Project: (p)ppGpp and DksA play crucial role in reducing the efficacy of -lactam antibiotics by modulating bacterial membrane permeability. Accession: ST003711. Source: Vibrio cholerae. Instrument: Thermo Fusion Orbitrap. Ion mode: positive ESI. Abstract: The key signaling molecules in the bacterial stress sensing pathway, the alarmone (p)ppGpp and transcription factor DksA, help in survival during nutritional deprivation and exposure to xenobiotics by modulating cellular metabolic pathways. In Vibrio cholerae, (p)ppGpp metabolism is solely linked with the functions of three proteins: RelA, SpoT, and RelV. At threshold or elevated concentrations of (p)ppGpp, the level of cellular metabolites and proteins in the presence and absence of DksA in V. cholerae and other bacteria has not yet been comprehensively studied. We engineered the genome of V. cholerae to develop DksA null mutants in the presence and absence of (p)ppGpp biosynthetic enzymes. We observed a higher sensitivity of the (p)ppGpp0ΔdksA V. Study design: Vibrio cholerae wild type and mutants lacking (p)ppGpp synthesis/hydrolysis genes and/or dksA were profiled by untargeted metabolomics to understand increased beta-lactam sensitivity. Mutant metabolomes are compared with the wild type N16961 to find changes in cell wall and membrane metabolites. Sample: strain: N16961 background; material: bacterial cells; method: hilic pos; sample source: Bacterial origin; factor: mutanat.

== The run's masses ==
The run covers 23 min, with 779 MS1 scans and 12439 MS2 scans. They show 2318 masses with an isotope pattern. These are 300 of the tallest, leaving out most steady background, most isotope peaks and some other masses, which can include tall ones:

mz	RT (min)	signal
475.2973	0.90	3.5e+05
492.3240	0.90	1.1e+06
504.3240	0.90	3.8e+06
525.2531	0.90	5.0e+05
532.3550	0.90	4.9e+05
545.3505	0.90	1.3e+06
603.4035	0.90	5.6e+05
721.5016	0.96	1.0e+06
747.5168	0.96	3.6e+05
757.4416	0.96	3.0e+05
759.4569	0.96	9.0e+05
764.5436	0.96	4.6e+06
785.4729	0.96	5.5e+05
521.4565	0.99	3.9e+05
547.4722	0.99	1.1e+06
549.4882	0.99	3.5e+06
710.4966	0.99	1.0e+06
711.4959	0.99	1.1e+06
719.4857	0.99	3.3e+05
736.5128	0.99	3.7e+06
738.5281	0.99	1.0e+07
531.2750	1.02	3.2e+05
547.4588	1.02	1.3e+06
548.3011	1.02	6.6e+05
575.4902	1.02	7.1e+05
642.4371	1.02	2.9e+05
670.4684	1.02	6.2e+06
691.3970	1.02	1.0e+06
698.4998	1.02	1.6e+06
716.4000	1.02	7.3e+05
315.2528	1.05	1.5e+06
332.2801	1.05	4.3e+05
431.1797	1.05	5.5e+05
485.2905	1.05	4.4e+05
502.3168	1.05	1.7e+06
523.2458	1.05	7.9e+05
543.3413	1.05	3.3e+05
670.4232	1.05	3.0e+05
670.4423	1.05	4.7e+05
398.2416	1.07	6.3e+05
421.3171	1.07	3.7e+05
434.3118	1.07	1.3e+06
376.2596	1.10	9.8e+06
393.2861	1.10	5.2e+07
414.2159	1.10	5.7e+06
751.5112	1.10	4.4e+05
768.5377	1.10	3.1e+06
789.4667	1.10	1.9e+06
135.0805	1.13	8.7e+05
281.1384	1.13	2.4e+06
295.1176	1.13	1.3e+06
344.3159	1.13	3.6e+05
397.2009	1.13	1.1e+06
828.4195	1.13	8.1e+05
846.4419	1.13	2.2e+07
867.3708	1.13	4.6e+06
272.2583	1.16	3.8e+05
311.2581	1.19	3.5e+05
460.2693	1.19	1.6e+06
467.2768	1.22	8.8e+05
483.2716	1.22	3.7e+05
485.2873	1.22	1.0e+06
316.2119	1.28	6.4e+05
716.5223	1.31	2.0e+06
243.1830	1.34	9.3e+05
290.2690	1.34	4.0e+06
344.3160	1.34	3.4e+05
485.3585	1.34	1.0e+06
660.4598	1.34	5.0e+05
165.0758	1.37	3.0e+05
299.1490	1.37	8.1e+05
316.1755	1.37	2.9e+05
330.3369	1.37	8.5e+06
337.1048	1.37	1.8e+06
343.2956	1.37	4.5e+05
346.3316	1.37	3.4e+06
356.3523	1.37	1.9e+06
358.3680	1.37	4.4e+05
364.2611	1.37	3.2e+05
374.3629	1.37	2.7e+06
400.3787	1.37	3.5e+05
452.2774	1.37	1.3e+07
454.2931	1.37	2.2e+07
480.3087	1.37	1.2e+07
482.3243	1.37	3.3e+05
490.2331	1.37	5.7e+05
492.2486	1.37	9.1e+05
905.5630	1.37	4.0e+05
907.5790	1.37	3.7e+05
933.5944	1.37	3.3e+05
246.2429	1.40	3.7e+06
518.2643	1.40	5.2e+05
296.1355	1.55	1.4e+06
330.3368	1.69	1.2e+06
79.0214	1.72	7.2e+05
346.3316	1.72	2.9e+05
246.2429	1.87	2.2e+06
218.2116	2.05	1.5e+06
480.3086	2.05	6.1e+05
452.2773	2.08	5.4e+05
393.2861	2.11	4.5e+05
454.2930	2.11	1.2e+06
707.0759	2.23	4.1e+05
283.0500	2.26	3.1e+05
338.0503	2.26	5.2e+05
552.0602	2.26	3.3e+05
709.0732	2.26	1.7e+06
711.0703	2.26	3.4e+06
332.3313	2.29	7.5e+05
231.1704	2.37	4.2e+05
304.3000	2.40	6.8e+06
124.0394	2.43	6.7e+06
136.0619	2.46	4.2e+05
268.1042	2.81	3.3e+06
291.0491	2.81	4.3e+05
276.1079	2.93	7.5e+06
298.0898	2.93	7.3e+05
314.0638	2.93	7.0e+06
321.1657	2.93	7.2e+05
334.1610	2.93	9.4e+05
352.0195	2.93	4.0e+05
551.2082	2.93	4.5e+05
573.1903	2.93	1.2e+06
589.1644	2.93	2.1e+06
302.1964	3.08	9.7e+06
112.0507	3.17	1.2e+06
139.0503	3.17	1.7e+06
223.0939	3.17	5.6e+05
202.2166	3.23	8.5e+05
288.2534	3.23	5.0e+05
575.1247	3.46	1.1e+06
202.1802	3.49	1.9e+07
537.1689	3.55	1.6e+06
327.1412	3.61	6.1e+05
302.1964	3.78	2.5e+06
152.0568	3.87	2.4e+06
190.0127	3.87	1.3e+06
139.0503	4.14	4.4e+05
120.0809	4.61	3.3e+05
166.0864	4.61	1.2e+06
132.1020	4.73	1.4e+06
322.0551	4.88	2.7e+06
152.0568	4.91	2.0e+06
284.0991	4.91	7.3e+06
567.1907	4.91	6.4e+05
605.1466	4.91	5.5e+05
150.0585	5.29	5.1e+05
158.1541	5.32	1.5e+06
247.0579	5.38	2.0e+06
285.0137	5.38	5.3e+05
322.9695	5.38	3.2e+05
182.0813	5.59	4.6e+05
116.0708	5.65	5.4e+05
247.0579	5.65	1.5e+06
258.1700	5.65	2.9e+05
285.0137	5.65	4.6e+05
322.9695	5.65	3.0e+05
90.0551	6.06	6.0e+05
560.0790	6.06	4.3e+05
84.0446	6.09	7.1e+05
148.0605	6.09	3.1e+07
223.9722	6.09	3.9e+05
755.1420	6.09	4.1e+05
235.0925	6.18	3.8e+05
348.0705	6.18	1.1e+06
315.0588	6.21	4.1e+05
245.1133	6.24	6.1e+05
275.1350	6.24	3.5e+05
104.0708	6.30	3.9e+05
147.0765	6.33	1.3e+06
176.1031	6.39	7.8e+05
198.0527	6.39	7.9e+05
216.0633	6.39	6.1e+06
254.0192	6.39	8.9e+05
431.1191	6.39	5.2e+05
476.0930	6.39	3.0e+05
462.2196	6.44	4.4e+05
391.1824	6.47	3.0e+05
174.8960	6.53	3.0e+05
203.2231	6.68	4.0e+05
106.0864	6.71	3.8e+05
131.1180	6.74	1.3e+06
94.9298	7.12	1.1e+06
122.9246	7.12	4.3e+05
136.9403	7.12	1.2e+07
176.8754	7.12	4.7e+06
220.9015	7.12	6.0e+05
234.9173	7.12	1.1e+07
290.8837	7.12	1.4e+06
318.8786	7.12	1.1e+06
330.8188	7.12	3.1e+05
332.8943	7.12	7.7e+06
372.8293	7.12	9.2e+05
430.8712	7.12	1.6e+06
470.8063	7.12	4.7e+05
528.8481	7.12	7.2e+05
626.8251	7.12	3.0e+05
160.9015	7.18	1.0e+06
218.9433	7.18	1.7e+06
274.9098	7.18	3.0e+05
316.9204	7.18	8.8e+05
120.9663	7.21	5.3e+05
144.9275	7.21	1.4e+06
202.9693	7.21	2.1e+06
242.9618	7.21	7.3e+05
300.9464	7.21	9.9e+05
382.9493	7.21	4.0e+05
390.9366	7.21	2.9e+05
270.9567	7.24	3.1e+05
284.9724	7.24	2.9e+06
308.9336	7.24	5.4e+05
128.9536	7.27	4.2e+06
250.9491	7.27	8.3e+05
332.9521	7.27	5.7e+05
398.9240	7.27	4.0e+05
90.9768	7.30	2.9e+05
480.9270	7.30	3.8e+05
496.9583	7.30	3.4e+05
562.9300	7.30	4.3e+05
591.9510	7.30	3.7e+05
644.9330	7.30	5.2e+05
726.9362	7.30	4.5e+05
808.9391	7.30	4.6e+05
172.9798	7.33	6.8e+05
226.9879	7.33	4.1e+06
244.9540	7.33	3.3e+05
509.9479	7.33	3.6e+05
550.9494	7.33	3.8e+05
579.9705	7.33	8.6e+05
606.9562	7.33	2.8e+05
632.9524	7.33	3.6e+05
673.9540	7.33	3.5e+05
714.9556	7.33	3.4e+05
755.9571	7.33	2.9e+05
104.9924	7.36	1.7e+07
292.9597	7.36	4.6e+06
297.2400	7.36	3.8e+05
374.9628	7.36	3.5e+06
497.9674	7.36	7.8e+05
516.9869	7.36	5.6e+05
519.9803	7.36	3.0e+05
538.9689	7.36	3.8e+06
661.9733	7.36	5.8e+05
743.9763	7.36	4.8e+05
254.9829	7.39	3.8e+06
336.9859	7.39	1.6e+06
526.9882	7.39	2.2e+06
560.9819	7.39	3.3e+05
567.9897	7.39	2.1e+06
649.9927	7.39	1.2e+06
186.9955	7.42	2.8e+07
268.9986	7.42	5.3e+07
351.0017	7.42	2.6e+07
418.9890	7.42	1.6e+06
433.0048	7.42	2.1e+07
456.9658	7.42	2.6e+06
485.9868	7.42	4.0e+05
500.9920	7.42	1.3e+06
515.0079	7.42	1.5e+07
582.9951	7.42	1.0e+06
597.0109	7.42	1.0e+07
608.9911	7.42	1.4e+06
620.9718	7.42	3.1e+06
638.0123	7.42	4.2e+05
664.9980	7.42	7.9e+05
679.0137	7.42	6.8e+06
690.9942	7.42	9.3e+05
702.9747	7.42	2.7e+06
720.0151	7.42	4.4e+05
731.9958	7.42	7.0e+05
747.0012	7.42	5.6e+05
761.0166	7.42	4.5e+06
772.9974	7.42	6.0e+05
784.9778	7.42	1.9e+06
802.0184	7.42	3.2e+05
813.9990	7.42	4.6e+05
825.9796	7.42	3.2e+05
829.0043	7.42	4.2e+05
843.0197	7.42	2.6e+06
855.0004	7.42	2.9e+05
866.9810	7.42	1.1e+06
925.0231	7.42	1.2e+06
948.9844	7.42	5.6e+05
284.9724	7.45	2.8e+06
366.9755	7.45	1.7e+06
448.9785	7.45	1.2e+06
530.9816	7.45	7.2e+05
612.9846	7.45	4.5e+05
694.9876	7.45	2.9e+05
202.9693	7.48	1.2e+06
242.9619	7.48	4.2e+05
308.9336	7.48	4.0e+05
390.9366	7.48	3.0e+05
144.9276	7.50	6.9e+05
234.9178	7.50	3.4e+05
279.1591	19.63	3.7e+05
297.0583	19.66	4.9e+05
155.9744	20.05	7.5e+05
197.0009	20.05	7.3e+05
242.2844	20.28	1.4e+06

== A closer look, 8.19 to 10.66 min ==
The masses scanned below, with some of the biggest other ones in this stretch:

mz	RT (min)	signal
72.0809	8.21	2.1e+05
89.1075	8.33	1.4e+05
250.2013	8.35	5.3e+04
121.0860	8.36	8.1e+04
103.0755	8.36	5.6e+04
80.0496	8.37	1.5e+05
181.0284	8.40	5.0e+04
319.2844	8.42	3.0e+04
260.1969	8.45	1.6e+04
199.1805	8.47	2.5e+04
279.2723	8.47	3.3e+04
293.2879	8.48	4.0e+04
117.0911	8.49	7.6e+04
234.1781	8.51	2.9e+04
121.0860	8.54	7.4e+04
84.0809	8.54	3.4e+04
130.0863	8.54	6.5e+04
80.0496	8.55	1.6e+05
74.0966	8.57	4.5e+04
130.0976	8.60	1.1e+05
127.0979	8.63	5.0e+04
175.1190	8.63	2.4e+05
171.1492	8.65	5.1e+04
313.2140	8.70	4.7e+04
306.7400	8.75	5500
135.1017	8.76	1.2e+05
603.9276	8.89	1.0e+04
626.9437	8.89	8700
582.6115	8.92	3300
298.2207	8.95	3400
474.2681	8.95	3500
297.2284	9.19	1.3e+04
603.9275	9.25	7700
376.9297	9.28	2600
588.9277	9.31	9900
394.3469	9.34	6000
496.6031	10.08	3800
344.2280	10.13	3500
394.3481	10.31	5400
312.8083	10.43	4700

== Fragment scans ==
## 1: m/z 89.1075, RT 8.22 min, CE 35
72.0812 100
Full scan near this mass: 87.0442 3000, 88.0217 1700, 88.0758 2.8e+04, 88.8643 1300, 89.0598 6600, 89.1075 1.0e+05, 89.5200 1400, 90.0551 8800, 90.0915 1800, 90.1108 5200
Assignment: [M+H]+ of C4H12N2, probably Putrescine, NCCCCN. Likely class: Organonitrogen compounds. This scan alone may not settle the call.
Annotated peaks:
- 72.0812 C4H10N+ (NH3 lost)
Structure candidates for C4H12N2 [M+H]+, most likely first:
- Putrescine, NCCCCN (0.89)
- none of these (0.11)

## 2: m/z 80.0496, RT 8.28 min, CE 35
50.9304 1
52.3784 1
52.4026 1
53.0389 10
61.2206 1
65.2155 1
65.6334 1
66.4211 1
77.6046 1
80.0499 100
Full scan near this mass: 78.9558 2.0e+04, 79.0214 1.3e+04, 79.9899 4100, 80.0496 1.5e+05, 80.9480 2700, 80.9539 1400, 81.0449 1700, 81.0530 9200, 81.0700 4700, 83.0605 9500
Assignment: Ion formula C5H6N+; adduct and structure open. This scan alone may not settle the call.
Annotated peaks:
- 80.0499 C5H6N+ precursor
- 53.0389 C4H5+ (HCN lost)

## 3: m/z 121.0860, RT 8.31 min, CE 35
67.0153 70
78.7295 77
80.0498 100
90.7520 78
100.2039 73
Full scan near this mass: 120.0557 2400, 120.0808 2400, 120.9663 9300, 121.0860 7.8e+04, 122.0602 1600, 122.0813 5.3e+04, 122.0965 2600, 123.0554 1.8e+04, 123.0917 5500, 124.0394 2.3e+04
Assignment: Tentative composition C5H13O3+. This scan alone may not settle the call. Some main peaks are unassigned, so the spectrum may be mixed.

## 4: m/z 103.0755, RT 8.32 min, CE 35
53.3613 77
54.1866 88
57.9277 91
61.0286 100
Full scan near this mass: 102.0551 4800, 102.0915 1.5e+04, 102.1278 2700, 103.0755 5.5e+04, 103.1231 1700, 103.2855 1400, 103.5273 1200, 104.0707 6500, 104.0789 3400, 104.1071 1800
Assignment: Ion formula C5H11O2+; adduct and structure open. This scan alone may not settle the call. Some main peaks are unassigned, so the spectrum may be mixed.

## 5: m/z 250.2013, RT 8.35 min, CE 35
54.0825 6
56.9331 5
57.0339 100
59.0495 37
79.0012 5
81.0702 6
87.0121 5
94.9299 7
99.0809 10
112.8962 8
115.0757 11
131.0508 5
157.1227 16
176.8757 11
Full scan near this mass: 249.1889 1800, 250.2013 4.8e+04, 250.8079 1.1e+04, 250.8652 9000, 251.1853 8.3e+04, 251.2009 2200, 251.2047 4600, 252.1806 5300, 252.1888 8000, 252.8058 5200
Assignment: Tentative composition C12H28NO4+.
Annotated peaks:
- 157.1227 C9H17O2+
- 115.0757 C6H11O2+
- 99.0809 C6H11O+
- 81.0702 C6H9+
- 59.0495 C3H7O+
- 57.0339 C3H5O+
Structure candidates for C12H24O4 [M+NH4]+, most likely first:
- C=CCOCC(C)OCC(C)OCC(C)O (0.31)
- 2-[2-(2-prop-2-enoxypropoxy)propoxy]propan-1-ol, C=CCOC(C)COC(C)COC(C)CO (0.05)
- none of these (0.64)

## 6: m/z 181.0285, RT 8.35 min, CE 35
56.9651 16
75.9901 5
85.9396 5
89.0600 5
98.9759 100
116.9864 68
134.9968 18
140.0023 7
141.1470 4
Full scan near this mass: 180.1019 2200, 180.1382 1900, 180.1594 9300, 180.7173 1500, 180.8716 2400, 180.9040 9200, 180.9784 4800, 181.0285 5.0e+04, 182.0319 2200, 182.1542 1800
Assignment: Likely inorganic or metal-containing ion.

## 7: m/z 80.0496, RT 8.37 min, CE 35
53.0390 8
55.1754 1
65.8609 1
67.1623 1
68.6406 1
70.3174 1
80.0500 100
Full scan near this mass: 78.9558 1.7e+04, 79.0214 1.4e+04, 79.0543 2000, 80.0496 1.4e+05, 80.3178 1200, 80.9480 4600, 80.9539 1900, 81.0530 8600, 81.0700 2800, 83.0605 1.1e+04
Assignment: Ion formula C5H6N+; adduct and structure open. This scan alone may not settle the call.
Annotated peaks:
- 80.0500 C5H6N+ precursor
- 53.0390 C4H5+ (HCN lost)

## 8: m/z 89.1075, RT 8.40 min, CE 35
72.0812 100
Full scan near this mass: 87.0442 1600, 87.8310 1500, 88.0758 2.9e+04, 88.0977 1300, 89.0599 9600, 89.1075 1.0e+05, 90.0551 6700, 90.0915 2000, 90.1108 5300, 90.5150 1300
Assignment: [M+H]+ of C4H12N2, probably Putrescine, NCCCCN. Likely class: Organonitrogen compounds. This scan alone may not settle the call.
Annotated peaks:
- 72.0812 C4H10N+ (NH3 lost)
Structure candidates for C4H12N2 [M+H]+, most likely first:
- Putrescine, NCCCCN (0.83)
- none of these (0.17)

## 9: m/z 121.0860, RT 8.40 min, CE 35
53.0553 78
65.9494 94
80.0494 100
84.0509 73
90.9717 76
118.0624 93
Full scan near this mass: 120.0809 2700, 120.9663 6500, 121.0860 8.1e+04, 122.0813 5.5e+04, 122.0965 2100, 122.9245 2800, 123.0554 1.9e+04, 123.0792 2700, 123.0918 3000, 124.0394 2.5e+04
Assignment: Tentative composition C5H13O3+. This scan alone may not settle the call. Some main peaks are unassigned, so the spectrum may be mixed.

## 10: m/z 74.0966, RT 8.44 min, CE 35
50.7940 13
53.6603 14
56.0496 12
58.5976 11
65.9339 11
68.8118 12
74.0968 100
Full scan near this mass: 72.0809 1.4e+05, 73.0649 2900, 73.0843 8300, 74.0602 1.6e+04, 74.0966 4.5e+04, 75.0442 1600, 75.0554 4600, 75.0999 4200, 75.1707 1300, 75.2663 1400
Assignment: Ion formula C4H12N+; adduct and structure open. This scan alone may not settle the call.

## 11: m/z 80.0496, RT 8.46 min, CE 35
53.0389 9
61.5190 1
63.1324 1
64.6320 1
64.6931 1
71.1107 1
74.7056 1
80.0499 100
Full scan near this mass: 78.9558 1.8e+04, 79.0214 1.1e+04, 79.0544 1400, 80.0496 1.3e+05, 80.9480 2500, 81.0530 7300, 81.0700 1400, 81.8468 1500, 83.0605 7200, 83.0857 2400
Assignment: Ion formula C5H6N+; adduct and structure open. This scan alone may not settle the call.
Annotated peaks:
- 80.0499 C5H6N+ precursor
- 53.0389 C4H5+ (HCN lost)

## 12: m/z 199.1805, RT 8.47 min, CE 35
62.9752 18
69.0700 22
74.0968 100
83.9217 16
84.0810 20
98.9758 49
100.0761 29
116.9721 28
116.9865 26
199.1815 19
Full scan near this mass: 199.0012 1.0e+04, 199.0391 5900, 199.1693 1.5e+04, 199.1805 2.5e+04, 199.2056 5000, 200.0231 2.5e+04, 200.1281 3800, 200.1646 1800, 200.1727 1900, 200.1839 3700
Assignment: Likely formula C11H22N2O ([M+H]+, ion C11H23N2O+). This scan alone may not settle the call. The spectrum may be mixed.
Annotated peaks:
- 199.1815 C11H23N2O+ precursor
- 100.0761 C5H10NO+ (C6H13N lost)
- 84.0810 C5H10N+
- 74.0968 C4H12N+
- 69.0700 C5H9+
Structure candidates for C11H22N2O [M+H]+, most likely first:
- 3-cyclohexyl-1,1-diethylurea, CCN(CC)C(=O)NC1CCCCC1 (0.23)
- none of these (0.77)

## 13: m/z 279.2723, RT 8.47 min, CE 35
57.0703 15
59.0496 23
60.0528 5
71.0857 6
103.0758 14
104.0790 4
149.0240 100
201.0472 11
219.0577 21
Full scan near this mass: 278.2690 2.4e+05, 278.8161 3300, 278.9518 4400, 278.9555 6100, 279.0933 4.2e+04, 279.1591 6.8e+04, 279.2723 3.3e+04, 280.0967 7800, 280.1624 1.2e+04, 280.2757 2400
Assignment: Ion formula C15H36NO3+; adduct and structure open. The selected precursor is its M+1 isotope peak. The spectrum may be mixed.

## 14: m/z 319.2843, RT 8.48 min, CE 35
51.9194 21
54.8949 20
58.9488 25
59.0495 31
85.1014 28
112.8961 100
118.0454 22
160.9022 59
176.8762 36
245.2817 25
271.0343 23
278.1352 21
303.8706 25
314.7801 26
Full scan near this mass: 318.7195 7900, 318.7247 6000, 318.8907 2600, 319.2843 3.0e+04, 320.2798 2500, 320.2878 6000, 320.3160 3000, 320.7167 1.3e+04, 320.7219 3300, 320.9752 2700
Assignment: Tentative composition C18H39O4+. Another ion of the same compound would help confirm this. Some main peaks are unassigned, so the spectrum may be mixed.

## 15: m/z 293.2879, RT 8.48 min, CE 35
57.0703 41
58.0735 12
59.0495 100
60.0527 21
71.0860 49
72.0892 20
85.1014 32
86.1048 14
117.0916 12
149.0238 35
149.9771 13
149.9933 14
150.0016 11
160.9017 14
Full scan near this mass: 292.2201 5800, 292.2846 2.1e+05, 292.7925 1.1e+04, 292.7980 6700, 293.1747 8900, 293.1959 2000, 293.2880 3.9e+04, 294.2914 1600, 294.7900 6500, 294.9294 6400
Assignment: Likely formula C16H34O3 ([M+NH4]+, ion C16H38NO3+). The selected precursor is its M+1 isotope peak.

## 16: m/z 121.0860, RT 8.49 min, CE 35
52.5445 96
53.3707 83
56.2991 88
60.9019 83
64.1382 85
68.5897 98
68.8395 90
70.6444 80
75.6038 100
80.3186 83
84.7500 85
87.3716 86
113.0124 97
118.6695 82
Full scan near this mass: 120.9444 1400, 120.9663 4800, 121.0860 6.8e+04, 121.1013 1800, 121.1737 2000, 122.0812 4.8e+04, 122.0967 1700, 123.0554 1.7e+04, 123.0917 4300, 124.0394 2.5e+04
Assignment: Ion formula C5H13O3+; adduct and structure open. This scan alone may not settle the call. Some main peaks are unassigned, so the spectrum may be mixed.

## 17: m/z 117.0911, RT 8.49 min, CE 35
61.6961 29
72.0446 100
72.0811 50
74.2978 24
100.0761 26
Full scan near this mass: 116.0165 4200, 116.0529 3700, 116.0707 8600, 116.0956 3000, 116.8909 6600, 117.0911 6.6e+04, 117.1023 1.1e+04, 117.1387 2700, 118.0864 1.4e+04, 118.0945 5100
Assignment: Likely formula C6H12O2 ([M+H]+, ion C6H13O2+). Some main peaks are unassigned, so the spectrum may be mixed.

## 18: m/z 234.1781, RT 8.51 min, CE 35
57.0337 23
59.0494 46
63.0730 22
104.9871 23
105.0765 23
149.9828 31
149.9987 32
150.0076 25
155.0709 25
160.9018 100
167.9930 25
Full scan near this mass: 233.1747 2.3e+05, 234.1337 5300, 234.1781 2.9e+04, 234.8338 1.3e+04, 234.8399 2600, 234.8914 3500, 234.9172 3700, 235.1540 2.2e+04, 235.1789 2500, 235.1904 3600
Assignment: Ion formula C12H25O4+; adduct and structure open. The selected precursor is its M+1 isotope peak. The spectrum may be mixed.

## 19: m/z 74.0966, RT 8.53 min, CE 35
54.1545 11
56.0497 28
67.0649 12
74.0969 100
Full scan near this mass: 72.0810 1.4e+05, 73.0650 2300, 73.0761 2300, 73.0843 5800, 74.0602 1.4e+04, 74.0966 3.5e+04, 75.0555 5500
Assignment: Ion formula C4H12N+; adduct and structure open. This scan alone may not settle the call.

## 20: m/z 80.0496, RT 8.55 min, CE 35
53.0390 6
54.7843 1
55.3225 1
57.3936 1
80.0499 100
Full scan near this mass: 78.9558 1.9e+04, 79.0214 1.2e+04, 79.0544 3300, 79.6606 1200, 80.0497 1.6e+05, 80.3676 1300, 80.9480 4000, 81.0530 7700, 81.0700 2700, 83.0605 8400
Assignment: Ion formula C5H6N+; adduct and structure open. This scan alone may not settle the call.
Annotated peaks:
- 80.0499 C5H6N+ precursor
- 53.0390 C4H5+ (HCN lost)

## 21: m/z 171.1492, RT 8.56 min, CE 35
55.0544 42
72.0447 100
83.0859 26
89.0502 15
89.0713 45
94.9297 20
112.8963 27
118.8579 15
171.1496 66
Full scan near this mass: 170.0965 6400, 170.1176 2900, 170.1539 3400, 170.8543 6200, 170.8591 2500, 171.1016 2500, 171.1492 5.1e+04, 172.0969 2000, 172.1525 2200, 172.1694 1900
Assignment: Tentatively 3-Cyclohexyl-1,1-dimethylurea, CN(C)C(=O)NC1CCCCC1 (C9H18N2O, [M+H]+).
Annotated peaks:
- 171.1496 C9H19N2O+ precursor
- 89.0713 C3H9N2O+ (C6H10 lost)
- 83.0859 C6H11+ (C3H8N2O lost)
- 72.0447 C3H6NO+ (C6H13N lost)
- 55.0544 C4H7+
Structure candidates for C9H18N2O [M+H]+, most likely first:
- 3-Cyclohexyl-1,1-dimethylurea, CN(C)C(=O)NC1CCCCC1 (0.60)
- N,N,4,4,6-pentamethyl-5,6-dihydro-1,3-oxazin-2-amine, CC1CC(C)(C)N=C(N(C)C)O1 (0.05)
- none of these (0.35)

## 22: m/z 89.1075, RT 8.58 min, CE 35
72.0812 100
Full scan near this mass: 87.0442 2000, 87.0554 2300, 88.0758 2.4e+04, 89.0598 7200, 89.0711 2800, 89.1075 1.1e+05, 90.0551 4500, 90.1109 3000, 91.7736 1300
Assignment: Likely formula C4H12N2 ([M+H]+, ion C4H13N2+). Likely class: Organonitrogen compounds.
Annotated peaks:
- 72.0812 C4H10N+ (NH3 lost)
Structure candidates for C4H12N2 [M+H]+, most likely first:
- Putrescine, NCCCCN (0.14)
- 1,1-Dimethylethylenediamine, CN(C)CCN (0.04)
- N-Ethylethylenediamine, CCNCCN (0.04)
- 3-aminopropyl(methanidyl)azanium, [CH2-][NH2+]CCCN (0.03)
- none of these (0.75)

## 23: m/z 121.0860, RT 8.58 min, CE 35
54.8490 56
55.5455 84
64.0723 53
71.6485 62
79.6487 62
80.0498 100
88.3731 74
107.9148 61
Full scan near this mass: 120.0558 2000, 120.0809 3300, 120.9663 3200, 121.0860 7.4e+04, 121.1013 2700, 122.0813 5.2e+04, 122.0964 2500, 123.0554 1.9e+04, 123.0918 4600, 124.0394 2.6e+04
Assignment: Likely formula C5H12O3 ([M+H]+, ion C5H13O3+). Some main peaks are unassigned, so the spectrum may be mixed.

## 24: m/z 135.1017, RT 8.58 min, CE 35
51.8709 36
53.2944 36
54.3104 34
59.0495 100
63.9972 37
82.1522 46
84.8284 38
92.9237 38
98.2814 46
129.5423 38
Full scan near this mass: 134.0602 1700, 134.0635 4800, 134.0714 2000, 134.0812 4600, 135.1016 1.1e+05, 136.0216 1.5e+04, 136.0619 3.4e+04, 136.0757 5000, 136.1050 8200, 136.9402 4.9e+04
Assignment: Likely formula C6H14O3 ([M+H]+, ion C6H15O3+). Some main peaks are unassigned, so the spectrum may be mixed.

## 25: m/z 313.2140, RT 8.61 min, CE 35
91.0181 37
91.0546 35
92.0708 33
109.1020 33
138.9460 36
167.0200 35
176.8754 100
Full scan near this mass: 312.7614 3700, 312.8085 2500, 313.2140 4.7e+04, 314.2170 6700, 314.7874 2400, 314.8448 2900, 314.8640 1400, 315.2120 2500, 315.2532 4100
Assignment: Ion formula C16H34KO3+; adduct and structure open. Another ion of the same compound would help confirm this. Some main peaks are unassigned, so the spectrum may be mixed.

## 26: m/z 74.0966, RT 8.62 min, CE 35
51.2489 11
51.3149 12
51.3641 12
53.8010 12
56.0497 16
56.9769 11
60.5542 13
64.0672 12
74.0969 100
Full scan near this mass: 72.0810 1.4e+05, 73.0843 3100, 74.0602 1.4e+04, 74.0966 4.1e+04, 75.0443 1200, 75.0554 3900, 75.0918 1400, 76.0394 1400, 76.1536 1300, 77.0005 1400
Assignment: Tentative composition C4H12N+.

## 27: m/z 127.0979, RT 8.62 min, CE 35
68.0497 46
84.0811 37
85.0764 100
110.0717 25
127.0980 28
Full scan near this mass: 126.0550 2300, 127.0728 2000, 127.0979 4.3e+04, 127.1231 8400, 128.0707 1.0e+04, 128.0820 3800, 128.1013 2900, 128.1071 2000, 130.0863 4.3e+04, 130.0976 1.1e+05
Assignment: Likely formula C5H10N4 ([M+H]+, ion C5H11N4+). Likely class: Organonitrogen compounds.
Annotated peaks:
- 127.0980 C5H11N4+ precursor
- 110.0717 C5H8N3+ (NH3 lost)
- 85.0764 C4H9N2+ (CH2N2 lost)
- 68.0497 C4H6N+ (CH5N3 lost)
Structure candidates for C5H10N4 [M+H]+, most likely first:
- 2-(3-cyanopropyl)guanidine, N#CCCCN=C(N)N (0.49)
- 5,6-dihydro-1H-pyridazine-2-carboximidamide, N=C(N)N1C=CCCN1 (0.04)
- none of these (0.47)

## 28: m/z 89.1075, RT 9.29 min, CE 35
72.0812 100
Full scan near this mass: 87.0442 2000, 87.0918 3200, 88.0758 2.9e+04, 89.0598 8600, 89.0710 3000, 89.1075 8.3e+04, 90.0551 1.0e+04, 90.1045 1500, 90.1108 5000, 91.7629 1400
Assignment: Likely formula C4H12N2 ([M+H]+, ion C4H13N2+). Likely class: Organonitrogen compounds.
Annotated peaks:
- 72.0812 C4H10N+ (NH3 lost)
Structure candidates for C4H12N2 [M+H]+, most likely first:
- Putrescine, NCCCCN (0.08)
- 1,1-Dimethylethylenediamine, CN(C)CCN (0.05)
- N'-methylpropane-1,3-diamine, CNCCCN (0.04)
- N-Ethylethylenediamine, CCNCCN (0.04)
- none of these (0.79)

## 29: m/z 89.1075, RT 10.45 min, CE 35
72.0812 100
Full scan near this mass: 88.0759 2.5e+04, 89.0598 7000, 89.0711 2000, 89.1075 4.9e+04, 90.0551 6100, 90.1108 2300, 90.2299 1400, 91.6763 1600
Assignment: Likely formula C4H12N2 ([M+H]+, ion C4H13N2+). Likely class: Organonitrogen compounds.
Annotated peaks:
- 72.0812 C4H10N+ (NH3 lost)
Structure candidates for C4H12N2 [M+H]+, most likely first:
- Putrescine, NCCCCN (0.37)
- 1,1-Dimethylethylenediamine, CN(C)CCN (0.06)
- N-Ethylethylenediamine, CCNCCN (0.05)
- none of these (0.52)

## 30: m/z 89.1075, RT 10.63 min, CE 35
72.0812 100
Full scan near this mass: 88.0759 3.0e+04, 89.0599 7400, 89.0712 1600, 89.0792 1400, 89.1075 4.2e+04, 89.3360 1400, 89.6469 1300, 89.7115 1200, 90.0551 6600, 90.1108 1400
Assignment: Likely formula C4H12N2 ([M+H]+, ion C4H13N2+). Likely class: Organonitrogen compounds.
Annotated peaks:
- 72.0812 C4H10N+ (NH3 lost)
Structure candidates for C4H12N2 [M+H]+, most likely first:
- Putrescine, NCCCCN (0.30)
- none of these (0.70)

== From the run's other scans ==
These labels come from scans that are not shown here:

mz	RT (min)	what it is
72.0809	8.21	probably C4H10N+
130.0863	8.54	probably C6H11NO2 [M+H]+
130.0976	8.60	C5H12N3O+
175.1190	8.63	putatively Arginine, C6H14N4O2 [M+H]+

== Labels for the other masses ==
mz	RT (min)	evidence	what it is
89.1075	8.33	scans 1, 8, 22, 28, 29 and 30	likely Putrescine, C4H12N2 [M+H]+
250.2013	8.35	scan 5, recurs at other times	tentatively C12H28NO4+ (perhaps background, or a peak's tail)
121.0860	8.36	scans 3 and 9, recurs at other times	tentatively C5H13O3+ (the spectrum may be mixed) (perhaps background, or a peak's tail)
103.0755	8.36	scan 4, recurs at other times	probably C5H11O2+ (the spectrum may be mixed) (perhaps background, or a peak's tail)
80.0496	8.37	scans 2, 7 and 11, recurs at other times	probably C5H6N+ (perhaps background, or a peak's tail)
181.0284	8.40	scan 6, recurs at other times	probably an inorganic or metal-containing ion (perhaps background, or a peak's tail)
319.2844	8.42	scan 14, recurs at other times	tentatively C18H39O4+ (the spectrum may be mixed) (perhaps background, or a peak's tail)
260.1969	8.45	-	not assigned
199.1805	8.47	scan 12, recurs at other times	probably C11H22N2O [M+H]+ (the spectrum may be mixed) (perhaps background, or a peak's tail)
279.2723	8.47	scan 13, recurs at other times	perhaps an isotope peak of C15H36NO3+ (perhaps background, or a peak's tail)
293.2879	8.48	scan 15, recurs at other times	perhaps an isotope peak of C16H38NO3+ (perhaps background, or a peak's tail)
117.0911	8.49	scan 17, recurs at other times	probably C6H12O2 [M+H]+ (the spectrum may be mixed) (perhaps background, or a peak's tail)
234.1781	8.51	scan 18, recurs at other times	perhaps an isotope peak of C12H25O4+ (perhaps background, or a peak's tail)
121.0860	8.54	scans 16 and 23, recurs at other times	probably C5H12O3 [M+H]+ (the spectrum may be mixed) (perhaps background, or a peak's tail)
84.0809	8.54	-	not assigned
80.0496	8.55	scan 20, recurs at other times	probably C5H6N+ (perhaps background, or a peak's tail)
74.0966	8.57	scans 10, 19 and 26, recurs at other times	probably C4H12N+ (perhaps background, or a peak's tail)
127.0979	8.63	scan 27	probably C5H10N4 [M+H]+
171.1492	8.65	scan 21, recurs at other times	tentatively 3-Cyclohexyl-1,1-dimethylurea, C9H18N2O [M+H]+ (perhaps background, or a peak's tail)
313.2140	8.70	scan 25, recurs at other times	probably C16H34KO3+ (the spectrum may be mixed) (perhaps background, or a peak's tail)
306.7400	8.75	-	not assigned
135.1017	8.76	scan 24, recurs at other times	probably C6H14O3 [M+H]+ (the spectrum may be mixed) (perhaps background, or a peak's tail)
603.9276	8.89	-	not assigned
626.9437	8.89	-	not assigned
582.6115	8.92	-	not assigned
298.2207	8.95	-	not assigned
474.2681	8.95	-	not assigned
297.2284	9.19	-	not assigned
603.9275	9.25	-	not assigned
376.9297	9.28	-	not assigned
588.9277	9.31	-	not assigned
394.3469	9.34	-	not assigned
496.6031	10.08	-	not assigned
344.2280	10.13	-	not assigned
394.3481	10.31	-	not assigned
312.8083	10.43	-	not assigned